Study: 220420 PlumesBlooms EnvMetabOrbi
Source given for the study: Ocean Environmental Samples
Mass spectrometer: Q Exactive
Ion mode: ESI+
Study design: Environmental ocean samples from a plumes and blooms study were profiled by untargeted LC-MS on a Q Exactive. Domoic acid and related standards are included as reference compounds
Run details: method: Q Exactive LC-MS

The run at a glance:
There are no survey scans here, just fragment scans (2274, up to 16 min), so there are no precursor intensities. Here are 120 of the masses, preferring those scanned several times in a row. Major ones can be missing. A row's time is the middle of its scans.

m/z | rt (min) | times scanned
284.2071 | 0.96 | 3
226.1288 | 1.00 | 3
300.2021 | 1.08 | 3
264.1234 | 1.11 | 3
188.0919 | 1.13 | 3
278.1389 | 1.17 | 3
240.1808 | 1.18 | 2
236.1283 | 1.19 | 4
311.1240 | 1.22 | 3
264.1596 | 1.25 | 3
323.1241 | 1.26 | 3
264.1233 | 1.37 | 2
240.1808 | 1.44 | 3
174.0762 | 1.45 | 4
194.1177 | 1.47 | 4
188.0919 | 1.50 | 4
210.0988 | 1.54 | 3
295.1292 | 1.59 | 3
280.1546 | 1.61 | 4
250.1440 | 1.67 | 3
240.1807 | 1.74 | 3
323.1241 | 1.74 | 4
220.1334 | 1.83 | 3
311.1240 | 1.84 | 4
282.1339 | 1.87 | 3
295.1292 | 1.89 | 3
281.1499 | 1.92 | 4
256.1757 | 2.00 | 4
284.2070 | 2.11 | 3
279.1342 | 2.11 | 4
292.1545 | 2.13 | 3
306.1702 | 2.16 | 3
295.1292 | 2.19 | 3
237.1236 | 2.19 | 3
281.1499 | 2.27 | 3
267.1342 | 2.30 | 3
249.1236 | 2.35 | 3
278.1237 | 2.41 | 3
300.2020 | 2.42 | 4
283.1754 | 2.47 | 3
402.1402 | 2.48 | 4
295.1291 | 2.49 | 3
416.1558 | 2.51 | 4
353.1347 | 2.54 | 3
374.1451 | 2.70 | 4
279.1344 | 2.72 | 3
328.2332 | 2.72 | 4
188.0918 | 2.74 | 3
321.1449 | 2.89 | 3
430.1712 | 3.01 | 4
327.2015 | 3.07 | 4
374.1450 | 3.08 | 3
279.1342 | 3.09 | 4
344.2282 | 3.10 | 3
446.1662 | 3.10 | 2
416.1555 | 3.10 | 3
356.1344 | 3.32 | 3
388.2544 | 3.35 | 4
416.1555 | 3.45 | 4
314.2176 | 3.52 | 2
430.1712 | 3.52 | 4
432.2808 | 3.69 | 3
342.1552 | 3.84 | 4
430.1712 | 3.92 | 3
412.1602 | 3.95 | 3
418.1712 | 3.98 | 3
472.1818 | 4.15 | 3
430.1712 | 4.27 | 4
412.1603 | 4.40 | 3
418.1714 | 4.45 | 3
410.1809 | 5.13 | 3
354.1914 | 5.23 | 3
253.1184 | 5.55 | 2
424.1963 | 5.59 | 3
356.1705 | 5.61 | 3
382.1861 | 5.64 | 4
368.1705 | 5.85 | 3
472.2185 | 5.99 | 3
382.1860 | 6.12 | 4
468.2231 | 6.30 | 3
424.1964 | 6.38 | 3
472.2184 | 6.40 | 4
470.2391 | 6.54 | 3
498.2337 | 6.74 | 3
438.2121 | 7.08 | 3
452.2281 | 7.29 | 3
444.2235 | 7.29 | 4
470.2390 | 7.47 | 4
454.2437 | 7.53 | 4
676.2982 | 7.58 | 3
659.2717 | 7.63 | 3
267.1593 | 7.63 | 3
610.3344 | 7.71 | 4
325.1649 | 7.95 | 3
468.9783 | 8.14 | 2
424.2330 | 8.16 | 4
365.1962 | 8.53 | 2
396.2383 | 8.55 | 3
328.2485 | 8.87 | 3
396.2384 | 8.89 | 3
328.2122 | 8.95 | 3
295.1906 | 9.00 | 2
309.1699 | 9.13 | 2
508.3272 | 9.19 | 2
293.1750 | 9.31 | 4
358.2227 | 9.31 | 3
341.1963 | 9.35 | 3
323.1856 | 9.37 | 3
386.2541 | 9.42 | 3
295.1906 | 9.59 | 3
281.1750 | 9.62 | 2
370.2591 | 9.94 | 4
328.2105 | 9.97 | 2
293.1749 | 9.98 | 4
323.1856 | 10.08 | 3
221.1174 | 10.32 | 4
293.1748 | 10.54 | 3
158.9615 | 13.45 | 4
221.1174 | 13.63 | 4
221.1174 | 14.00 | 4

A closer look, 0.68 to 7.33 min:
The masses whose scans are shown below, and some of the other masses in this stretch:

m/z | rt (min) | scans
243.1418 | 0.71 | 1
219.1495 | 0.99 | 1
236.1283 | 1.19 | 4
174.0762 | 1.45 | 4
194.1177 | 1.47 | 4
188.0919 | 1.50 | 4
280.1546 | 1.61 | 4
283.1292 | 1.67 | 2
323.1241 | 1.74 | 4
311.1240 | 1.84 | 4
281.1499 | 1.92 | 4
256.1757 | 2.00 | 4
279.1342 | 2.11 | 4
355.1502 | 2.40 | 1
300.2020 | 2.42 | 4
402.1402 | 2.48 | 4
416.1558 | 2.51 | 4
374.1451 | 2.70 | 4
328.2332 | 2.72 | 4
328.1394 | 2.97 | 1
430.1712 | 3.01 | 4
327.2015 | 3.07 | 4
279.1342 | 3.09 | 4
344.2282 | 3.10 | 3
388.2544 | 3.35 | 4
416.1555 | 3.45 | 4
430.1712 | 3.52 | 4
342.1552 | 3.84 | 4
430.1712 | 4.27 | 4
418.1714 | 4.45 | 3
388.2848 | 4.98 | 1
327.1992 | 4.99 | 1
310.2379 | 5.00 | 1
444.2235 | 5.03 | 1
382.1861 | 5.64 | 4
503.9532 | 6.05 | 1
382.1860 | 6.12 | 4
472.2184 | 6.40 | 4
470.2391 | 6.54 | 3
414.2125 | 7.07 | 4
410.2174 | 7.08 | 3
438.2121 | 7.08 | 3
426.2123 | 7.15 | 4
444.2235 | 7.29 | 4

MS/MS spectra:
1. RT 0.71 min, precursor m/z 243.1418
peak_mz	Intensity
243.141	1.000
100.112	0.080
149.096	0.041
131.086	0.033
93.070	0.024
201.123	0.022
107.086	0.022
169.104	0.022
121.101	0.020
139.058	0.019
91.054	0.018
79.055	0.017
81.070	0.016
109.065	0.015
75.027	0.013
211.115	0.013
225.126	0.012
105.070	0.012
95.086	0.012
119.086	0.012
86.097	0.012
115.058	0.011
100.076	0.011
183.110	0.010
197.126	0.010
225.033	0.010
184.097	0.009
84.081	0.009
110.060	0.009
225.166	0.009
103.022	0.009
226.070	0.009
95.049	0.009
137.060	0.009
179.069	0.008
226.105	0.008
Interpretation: Neutral losses: CH4O to 211.115. Low-mass fragments fit 121.101 C9H13+, 109.065 C7H9O+, 107.086 C8H11+, 100.076 C5H10NO+, 95.086 C7H11+, 95.049 C6H7O+, 93.070 C7H9+, 86.097 C5H12N+, 84.081 C5H10N+, 81.070 C6H9+, 79.055 C6H7+.

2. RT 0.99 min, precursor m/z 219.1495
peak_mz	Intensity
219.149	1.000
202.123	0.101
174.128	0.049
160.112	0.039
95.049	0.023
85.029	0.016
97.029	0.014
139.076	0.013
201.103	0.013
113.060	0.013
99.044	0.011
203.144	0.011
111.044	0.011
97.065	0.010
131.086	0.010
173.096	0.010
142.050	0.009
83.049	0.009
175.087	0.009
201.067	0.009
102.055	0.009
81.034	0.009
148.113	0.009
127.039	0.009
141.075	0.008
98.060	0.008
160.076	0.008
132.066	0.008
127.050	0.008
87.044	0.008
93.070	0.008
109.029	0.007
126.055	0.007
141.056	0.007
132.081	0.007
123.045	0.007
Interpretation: Ion formula probably C13H19N2O+.
Peak formulas, by exact mass: 81.034 C5H5O+; 83.049 C5H7O+; 93.070 C7H9+; 95.049 C6H7O+; 97.065 C6H9O+; 98.060 C5H8NO+; 131.086 C10H11+; 132.081 C9H10N+; 148.113 C10H14N+; 160.076 C10H10NO+; 160.112 C11H14N+; 173.096 C12H13O+; 174.128 C12H16N+; 175.087 C10H11N2O+; 202.123 C13H16NO+; 219.149 C13H19N2O+ precursor

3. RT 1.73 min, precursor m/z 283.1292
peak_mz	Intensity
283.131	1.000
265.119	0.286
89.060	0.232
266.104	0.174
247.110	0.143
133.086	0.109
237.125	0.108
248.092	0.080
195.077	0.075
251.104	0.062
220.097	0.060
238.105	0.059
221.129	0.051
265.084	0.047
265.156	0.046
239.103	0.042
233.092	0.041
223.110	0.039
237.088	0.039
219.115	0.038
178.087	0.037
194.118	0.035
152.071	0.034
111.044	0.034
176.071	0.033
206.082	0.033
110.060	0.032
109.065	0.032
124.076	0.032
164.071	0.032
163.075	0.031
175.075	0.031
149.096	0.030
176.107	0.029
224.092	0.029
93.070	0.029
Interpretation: Neutral losses: NH3 to 266.104, H2O to 265.119, CH4O to 251.104, H2O + NH3 to 248.092. Candidate ion formulas, none certain: C13H19N2O5+, score 0.92. If right, neutral C13H18N2O5, [M+H]+. If C13H19N2O5+: assigned product ions: 266.104 C13H16NO5+, 265.119 C13H17N2O4+, 248.092 C13H14NO4+, 239.103 C11H15N2O4+, 233.092 C12H13N2O3+, 224.092 C11H14NO4+, 221.129 C12H17N2O2+, 220.097 C12H14NO3+, 206.082 C11H12NO3+, 195.077 C9H11N2O3+, 194.118 C11H16NO2+, 178.087 C10H12NO2+, 176.107 C11H14NO+, 176.071 C10H10NO2+, 175.075 C11H11O2+, 164.071 C9H10NO2+, 163.075 C10H11O2+, 152.071 C8H10NO2+, 149.096 C10H13O+, 133.086 C6H13O3+, 124.076 C7H10NO+, 111.044 C6H7O2+, 110.060 C6H8NO+, 109.065 C7H9O+, 93.070 C7H9+, 89.060 C4H9O2+.

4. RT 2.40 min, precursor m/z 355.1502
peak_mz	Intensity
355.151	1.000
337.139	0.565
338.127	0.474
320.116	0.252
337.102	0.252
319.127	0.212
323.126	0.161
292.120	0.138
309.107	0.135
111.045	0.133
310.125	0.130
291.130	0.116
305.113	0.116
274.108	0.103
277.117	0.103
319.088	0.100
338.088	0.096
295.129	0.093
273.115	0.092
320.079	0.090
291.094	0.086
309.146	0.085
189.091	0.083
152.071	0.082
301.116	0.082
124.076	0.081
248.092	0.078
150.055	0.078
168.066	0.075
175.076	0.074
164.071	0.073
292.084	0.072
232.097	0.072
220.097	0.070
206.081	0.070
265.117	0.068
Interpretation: The ion is C16H23N2O7+. Another ion of the same compound would help confirm this.

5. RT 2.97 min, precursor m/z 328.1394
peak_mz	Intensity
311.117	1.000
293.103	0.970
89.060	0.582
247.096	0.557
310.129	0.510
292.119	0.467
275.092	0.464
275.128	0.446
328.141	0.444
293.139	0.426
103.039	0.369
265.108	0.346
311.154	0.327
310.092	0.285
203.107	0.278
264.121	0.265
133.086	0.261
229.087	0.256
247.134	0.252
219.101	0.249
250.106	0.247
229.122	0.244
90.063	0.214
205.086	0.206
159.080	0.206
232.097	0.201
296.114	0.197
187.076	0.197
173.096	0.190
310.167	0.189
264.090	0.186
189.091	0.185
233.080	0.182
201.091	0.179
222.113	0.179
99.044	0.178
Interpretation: The ion is C15H22NO7+.
Peak formulas, by exact mass: 89.060 C4H9O2+; 99.044 C5H7O2+; 103.039 C4H7O3+; 133.086 C6H13O3+; 159.080 C11H11O+; 173.096 C12H13O+; 187.076 C12H11O2+; 189.091 C12H13O2+; 201.091 C13H13O2+; 203.107 C13H15O2+; 205.086 C12H13O3+; 219.101 C13H15O3+; 222.113 C12H16NO3+; 232.097 C13H14NO3+; 233.080 C13H13O4+; 247.096 C14H15O4+; 265.108 C14H17O5+; 275.092 C15H15O5+; 292.119 C15H18NO5+; 293.103 C15H17O6+; 296.114 C14H18NO6+; 310.129 C15H20NO6+; 328.141 C15H22NO7+ precursor

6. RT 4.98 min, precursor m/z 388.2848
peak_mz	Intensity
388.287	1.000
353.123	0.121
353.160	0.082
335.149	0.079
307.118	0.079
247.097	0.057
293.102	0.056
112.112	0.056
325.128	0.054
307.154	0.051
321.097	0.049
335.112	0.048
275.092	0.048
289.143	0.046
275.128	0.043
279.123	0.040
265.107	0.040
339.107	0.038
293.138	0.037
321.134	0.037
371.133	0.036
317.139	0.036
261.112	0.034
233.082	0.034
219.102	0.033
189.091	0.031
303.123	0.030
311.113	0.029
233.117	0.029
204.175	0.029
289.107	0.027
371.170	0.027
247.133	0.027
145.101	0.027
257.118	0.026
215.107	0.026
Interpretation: Low-mass fragments fit 145.101 C11H13+, 112.112 C7H14N+.

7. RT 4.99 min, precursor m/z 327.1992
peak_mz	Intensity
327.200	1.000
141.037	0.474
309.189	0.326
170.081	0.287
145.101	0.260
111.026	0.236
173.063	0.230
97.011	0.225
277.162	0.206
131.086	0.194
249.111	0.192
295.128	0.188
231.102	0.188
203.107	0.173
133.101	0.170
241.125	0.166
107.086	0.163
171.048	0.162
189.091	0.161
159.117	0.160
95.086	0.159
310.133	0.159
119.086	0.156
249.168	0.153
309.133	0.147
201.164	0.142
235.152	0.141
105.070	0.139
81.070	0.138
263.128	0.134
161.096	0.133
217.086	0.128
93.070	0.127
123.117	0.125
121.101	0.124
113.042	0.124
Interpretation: The ion is C18H31O3S+. This scan alone may not settle the call.
Peak formulas, by exact mass: 81.070 C6H9+; 93.070 C7H9+; 95.086 C7H11+; 97.011 C5H5S+; 105.070 C8H9+; 107.086 C8H11+; 111.026 C6H7S+; 113.042 C6H9S+; 119.086 C9H11+; 121.101 C9H13+; 123.117 C9H15+; 131.086 C10H11+; 133.101 C10H13+; 141.037 C7H9OS+; 145.101 C11H13+; 159.117 C12H15+; 161.096 C11H13O+; 171.048 C8H11O2S+; 173.063 C8H13O2S+; 201.164 C15H21+; 235.152 C15H23S+; 241.125 C13H21O2S+; 249.168 C16H25S+; 277.162 C17H25OS+; 309.189 C18H29O2S+; 327.200 C18H31O3S+ precursor

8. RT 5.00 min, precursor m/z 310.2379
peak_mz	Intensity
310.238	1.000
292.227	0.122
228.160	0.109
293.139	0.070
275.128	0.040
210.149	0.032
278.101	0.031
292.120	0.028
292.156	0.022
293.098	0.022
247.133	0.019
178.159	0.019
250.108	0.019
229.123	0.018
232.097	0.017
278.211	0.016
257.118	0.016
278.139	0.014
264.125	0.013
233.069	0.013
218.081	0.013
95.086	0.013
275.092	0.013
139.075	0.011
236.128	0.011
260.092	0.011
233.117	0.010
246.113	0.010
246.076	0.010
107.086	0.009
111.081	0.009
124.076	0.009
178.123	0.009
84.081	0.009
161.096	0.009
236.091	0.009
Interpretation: Ion formula probably C18H32NO3+. This spectrum alone may not be enough to confirm it.

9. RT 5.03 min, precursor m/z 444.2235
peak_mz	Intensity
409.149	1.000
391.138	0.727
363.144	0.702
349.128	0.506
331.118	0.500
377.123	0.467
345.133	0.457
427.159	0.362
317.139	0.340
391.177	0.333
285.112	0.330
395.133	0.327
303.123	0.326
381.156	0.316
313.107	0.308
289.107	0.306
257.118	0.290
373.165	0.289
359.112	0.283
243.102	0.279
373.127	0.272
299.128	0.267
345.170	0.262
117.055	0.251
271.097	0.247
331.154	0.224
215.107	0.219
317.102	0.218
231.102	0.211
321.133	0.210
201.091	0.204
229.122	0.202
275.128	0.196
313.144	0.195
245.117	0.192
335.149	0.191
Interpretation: Likely formula C21H30O9 ([M+NH4]+, ion C21H34NO9+).
Peak formulas, by exact mass: 117.055 C5H9O3+; 201.091 C13H13O2+; 215.107 C14H15O2+; 229.122 C15H17O2+; 231.102 C14H15O3+; 243.102 C15H15O3+; 299.128 C18H19O4+; 313.107 C18H17O5+; 313.144 C19H21O4+; 317.139 C18H21O5+; 331.118 C18H19O6+; 331.154 C19H23O5+; 335.149 C18H23O6+; 345.133 C19H21O6+; 345.170 C20H25O5+; 349.128 C18H21O7+; 363.144 C19H23O7+; 373.165 C21H25O6+; 381.156 C19H25O8+

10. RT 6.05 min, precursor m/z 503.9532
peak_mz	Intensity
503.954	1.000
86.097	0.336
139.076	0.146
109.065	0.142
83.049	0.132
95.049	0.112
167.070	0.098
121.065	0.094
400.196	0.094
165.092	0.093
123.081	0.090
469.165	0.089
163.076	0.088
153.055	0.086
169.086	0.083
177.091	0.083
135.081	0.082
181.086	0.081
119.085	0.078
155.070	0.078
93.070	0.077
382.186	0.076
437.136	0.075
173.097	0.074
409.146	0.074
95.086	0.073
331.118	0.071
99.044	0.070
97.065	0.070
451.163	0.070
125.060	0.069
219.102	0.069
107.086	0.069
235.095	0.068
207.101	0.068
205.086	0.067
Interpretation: Low-mass fragments fit 169.086 C9H13O3+, 167.070 C9H11O3+, 165.092 C10H13O2+, 155.070 C8H11O3+, 153.055 C8H9O3+, 139.076 C8H11O2+, 135.081 C9H11O+, 125.060 C7H9O2+, 123.081 C8H11O+, 121.065 C8H9O+, 119.085 C9H11+, 109.065 C7H9O+, 107.086 C8H11+, 99.044 C5H7O2+, 97.065 C6H9O+, 95.086 C7H11+, 95.049 C6H7O+, 93.070 C7H9+, 86.097 C5H12N+, 83.049 C5H7O+.

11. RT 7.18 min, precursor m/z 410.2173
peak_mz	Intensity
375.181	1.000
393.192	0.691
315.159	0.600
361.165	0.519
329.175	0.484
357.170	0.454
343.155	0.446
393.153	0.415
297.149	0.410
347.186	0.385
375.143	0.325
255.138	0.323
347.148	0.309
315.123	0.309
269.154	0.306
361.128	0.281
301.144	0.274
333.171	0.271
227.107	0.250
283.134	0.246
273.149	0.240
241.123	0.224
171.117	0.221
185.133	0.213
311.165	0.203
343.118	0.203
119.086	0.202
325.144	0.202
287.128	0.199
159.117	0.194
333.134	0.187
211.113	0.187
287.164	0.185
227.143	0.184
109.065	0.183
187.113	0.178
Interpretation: Likely formula C21H28O7 ([M+NH4]+, ion C21H32NO7+).
Peak formulas, by exact mass: 109.065 C7H9O+; 119.086 C9H11+; 159.117 C12H15+; 171.117 C13H15+; 185.133 C14H17+; 187.113 C13H15O+; 211.113 C15H15O+; 227.143 C16H19O+; 269.154 C18H21O2+; 273.149 C17H21O3+; 283.134 C18H19O3+; 287.164 C18H23O3+; 297.149 C19H21O3+; 301.144 C18H21O4+; 311.165 C20H23O3+; 315.123 C18H19O5+; 315.159 C19H23O4+; 325.144 C20H21O4+; 329.175 C20H25O4+; 333.134 C18H21O6+; 333.171 C19H25O5+; 343.155 C20H23O5+; 347.148 C19H23O6+; 347.186 C20H27O5+; 357.170 C21H25O5+; 361.165 C20H25O6+; 375.181 C21H27O6+; 393.192 C21H29O7+

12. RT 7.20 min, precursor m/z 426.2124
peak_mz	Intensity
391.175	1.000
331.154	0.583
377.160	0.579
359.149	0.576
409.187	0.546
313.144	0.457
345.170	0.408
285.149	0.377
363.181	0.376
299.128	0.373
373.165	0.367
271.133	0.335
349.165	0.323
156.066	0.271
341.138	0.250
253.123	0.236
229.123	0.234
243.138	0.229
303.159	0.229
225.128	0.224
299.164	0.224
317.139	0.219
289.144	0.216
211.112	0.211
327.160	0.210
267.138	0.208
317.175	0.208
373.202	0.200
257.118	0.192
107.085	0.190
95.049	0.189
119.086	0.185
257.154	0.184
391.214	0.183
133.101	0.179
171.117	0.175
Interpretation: The ion is C21H32NO8+.
Peak formulas, by exact mass: 95.049 C6H7O+; 107.085 C8H11+; 119.086 C9H11+; 133.101 C10H13+; 156.066 C7H10NO3+; 171.117 C13H15+; 211.112 C15H15O+; 225.128 C16H17O+; 229.123 C15H17O2+; 243.138 C16H19O2+; 257.154 C17H21O2+; 267.138 C18H19O2+; 285.149 C18H21O3+; 289.144 C17H21O4+; 299.128 C18H19O4+; 299.164 C19H23O3+; 303.159 C18H23O4+; 313.144 C19H21O4+; 317.139 C18H21O5+; 317.175 C19H25O4+; 327.160 C20H23O4+; 331.154 C19H23O5+; 341.138 C20H21O5+; 345.170 C20H25O5+; 349.165 C19H25O6+; 359.149 C20H23O6+; 363.181 C20H27O6+; 373.165 C21H25O6+; 377.160 C20H25O7+; 391.175 C21H27O7+; 409.187 C21H29O8+

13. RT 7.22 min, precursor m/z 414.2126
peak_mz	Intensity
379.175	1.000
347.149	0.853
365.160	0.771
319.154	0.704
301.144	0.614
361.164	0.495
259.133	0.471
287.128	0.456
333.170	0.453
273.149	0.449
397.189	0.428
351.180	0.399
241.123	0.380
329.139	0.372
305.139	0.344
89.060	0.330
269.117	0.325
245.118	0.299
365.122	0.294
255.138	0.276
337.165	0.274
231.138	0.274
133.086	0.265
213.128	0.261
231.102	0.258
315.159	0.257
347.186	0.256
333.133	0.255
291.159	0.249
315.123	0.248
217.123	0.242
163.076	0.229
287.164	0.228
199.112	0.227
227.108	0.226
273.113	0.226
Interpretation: Likely formula C20H28O8 ([M+NH4]+, ion C20H32NO8+).
Peak formulas, by exact mass: 89.060 C4H9O2+; 133.086 C6H13O3+; 163.076 C10H11O2+; 199.112 C14H15O+; 213.128 C15H17O+; 217.123 C14H17O2+; 227.108 C15H15O2+; 231.138 C15H19O2+; 255.138 C17H19O2+; 269.117 C17H17O3+; 273.149 C17H21O3+; 287.128 C17H19O4+; 287.164 C18H23O3+; 291.159 C17H23O4+; 301.144 C18H21O4+; 305.139 C17H21O5+; 315.123 C18H19O5+; 315.159 C19H23O4+; 319.154 C18H23O5+; 329.139 C19H21O5+; 333.133 C18H21O6+; 333.170 C19H25O5+; 337.165 C18H25O6+; 347.149 C19H23O6+; 351.180 C19H27O6+; 361.164 C20H25O6+; 365.160 C19H25O7+; 379.175 C20H27O7+

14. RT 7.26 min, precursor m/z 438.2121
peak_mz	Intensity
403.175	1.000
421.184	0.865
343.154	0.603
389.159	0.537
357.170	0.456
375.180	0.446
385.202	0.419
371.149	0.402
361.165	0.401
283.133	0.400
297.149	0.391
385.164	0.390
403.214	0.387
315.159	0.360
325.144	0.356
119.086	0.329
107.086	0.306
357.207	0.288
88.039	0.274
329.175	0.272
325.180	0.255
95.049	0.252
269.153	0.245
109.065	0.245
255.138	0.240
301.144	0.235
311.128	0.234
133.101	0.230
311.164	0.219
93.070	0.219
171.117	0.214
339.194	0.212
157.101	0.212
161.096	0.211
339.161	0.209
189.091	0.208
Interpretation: The ion is C22H32NO8+. Likely class: Prenol lipids.
Peak formulas, by exact mass: 93.070 C7H9+; 95.049 C6H7O+; 107.086 C8H11+; 109.065 C7H9O+; 119.086 C9H11+; 133.101 C10H13+; 157.101 C12H13+; 161.096 C11H13O+; 171.117 C13H15+; 189.091 C12H13O2+; 255.138 C17H19O2+; 297.149 C19H21O3+; 301.144 C18H21O4+; 311.128 C19H19O4+; 311.164 C20H23O3+; 315.159 C19H23O4+; 325.144 C20H21O4+; 325.180 C21H25O3+; 329.175 C20H25O4+; 343.154 C20H23O5+; 357.170 C21H25O5+; 361.165 C20H25O6+; 371.149 C21H23O6+; 375.180 C21H27O6+; 389.159 C21H25O7+; 403.175 C22H27O7+

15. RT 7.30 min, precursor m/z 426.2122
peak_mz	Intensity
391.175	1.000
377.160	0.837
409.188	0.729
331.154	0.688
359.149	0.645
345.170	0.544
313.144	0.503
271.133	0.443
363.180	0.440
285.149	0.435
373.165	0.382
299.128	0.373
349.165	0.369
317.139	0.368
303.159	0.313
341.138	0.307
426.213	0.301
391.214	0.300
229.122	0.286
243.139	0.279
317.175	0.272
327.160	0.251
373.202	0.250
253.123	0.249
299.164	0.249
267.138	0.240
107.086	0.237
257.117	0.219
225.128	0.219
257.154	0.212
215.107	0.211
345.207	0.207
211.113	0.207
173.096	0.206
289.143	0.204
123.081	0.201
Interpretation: Likely formula C21H28O8 ([M+NH4]+, ion C21H32NO8+).
Peak formulas, by exact mass: 107.086 C8H11+; 123.081 C8H11O+; 173.096 C12H13O+; 211.113 C15H15O+; 215.107 C14H15O2+; 225.128 C16H17O+; 229.122 C15H17O2+; 243.139 C16H19O2+; 257.154 C17H21O2+; 267.138 C18H19O2+; 285.149 C18H21O3+; 289.143 C17H21O4+; 299.128 C18H19O4+; 299.164 C19H23O3+; 303.159 C18H23O4+; 313.144 C19H21O4+; 317.139 C18H21O5+; 317.175 C19H25O4+; 327.160 C20H23O4+; 331.154 C19H23O5+; 341.138 C20H21O5+; 345.170 C20H25O5+; 349.165 C19H25O6+; 359.149 C20H23O6+; 363.180 C20H27O6+; 373.165 C21H25O6+; 377.160 C20H25O7+; 391.175 C21H27O7+; 426.213 C21H32NO8+ precursor

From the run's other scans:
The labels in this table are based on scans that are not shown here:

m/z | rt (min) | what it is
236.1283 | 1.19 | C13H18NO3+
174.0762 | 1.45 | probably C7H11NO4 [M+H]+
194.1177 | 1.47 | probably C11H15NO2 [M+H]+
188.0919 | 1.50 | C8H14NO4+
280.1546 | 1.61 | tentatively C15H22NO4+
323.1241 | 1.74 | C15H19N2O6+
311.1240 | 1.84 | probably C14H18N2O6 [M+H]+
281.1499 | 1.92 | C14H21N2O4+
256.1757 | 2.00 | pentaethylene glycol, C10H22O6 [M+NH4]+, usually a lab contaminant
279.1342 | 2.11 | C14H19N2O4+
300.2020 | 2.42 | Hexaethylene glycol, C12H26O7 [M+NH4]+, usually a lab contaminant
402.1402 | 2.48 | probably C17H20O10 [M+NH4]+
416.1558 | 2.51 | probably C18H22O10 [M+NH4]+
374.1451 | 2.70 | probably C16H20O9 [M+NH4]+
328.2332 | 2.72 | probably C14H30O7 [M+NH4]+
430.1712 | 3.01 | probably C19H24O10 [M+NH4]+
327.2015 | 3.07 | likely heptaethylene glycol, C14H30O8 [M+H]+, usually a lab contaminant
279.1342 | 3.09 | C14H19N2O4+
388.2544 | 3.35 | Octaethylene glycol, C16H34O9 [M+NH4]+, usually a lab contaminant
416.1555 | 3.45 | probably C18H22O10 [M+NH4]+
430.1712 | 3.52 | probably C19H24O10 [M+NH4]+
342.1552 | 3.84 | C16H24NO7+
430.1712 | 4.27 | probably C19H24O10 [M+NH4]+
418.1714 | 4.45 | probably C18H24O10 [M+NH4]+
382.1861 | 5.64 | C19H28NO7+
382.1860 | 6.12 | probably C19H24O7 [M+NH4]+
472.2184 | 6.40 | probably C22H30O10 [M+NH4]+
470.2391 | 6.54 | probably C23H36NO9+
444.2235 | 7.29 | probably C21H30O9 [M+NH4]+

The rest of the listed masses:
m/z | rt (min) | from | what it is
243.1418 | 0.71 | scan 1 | unknown
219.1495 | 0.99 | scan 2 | tentatively C13H19N2O+
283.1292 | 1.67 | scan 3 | unknown
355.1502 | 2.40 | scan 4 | probably C16H23N2O7+
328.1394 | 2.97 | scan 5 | C15H22NO7+
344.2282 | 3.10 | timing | probably [M+NH4]+ of the molecule that gives 327.2015 (likely heptaethylene glycol), usually a lab contaminant
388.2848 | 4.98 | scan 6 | unknown
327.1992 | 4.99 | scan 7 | probably C18H31O3S+
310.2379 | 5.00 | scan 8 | tentatively C18H32NO3+
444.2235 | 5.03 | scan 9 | probably C21H30O9 [M+NH4]+
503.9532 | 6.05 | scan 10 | unknown
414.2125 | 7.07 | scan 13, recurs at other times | probably C20H28O8 [M+NH4]+ (perhaps background, or a peak's tail)
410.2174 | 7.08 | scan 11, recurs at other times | probably C21H28O7 [M+NH4]+ (perhaps background, or a peak's tail)
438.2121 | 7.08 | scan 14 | C22H32NO8+
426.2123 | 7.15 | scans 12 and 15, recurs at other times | probably C21H28O8 [M+NH4]+ (perhaps background, or a peak's tail)

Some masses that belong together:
- At 3.07 min, 2 masses probably come from one molecule, likely heptaethylene glycol (C14H30O8), usually a lab contaminant: 327.2015 [M+H]+ and 344.2282 [M+NH4]+.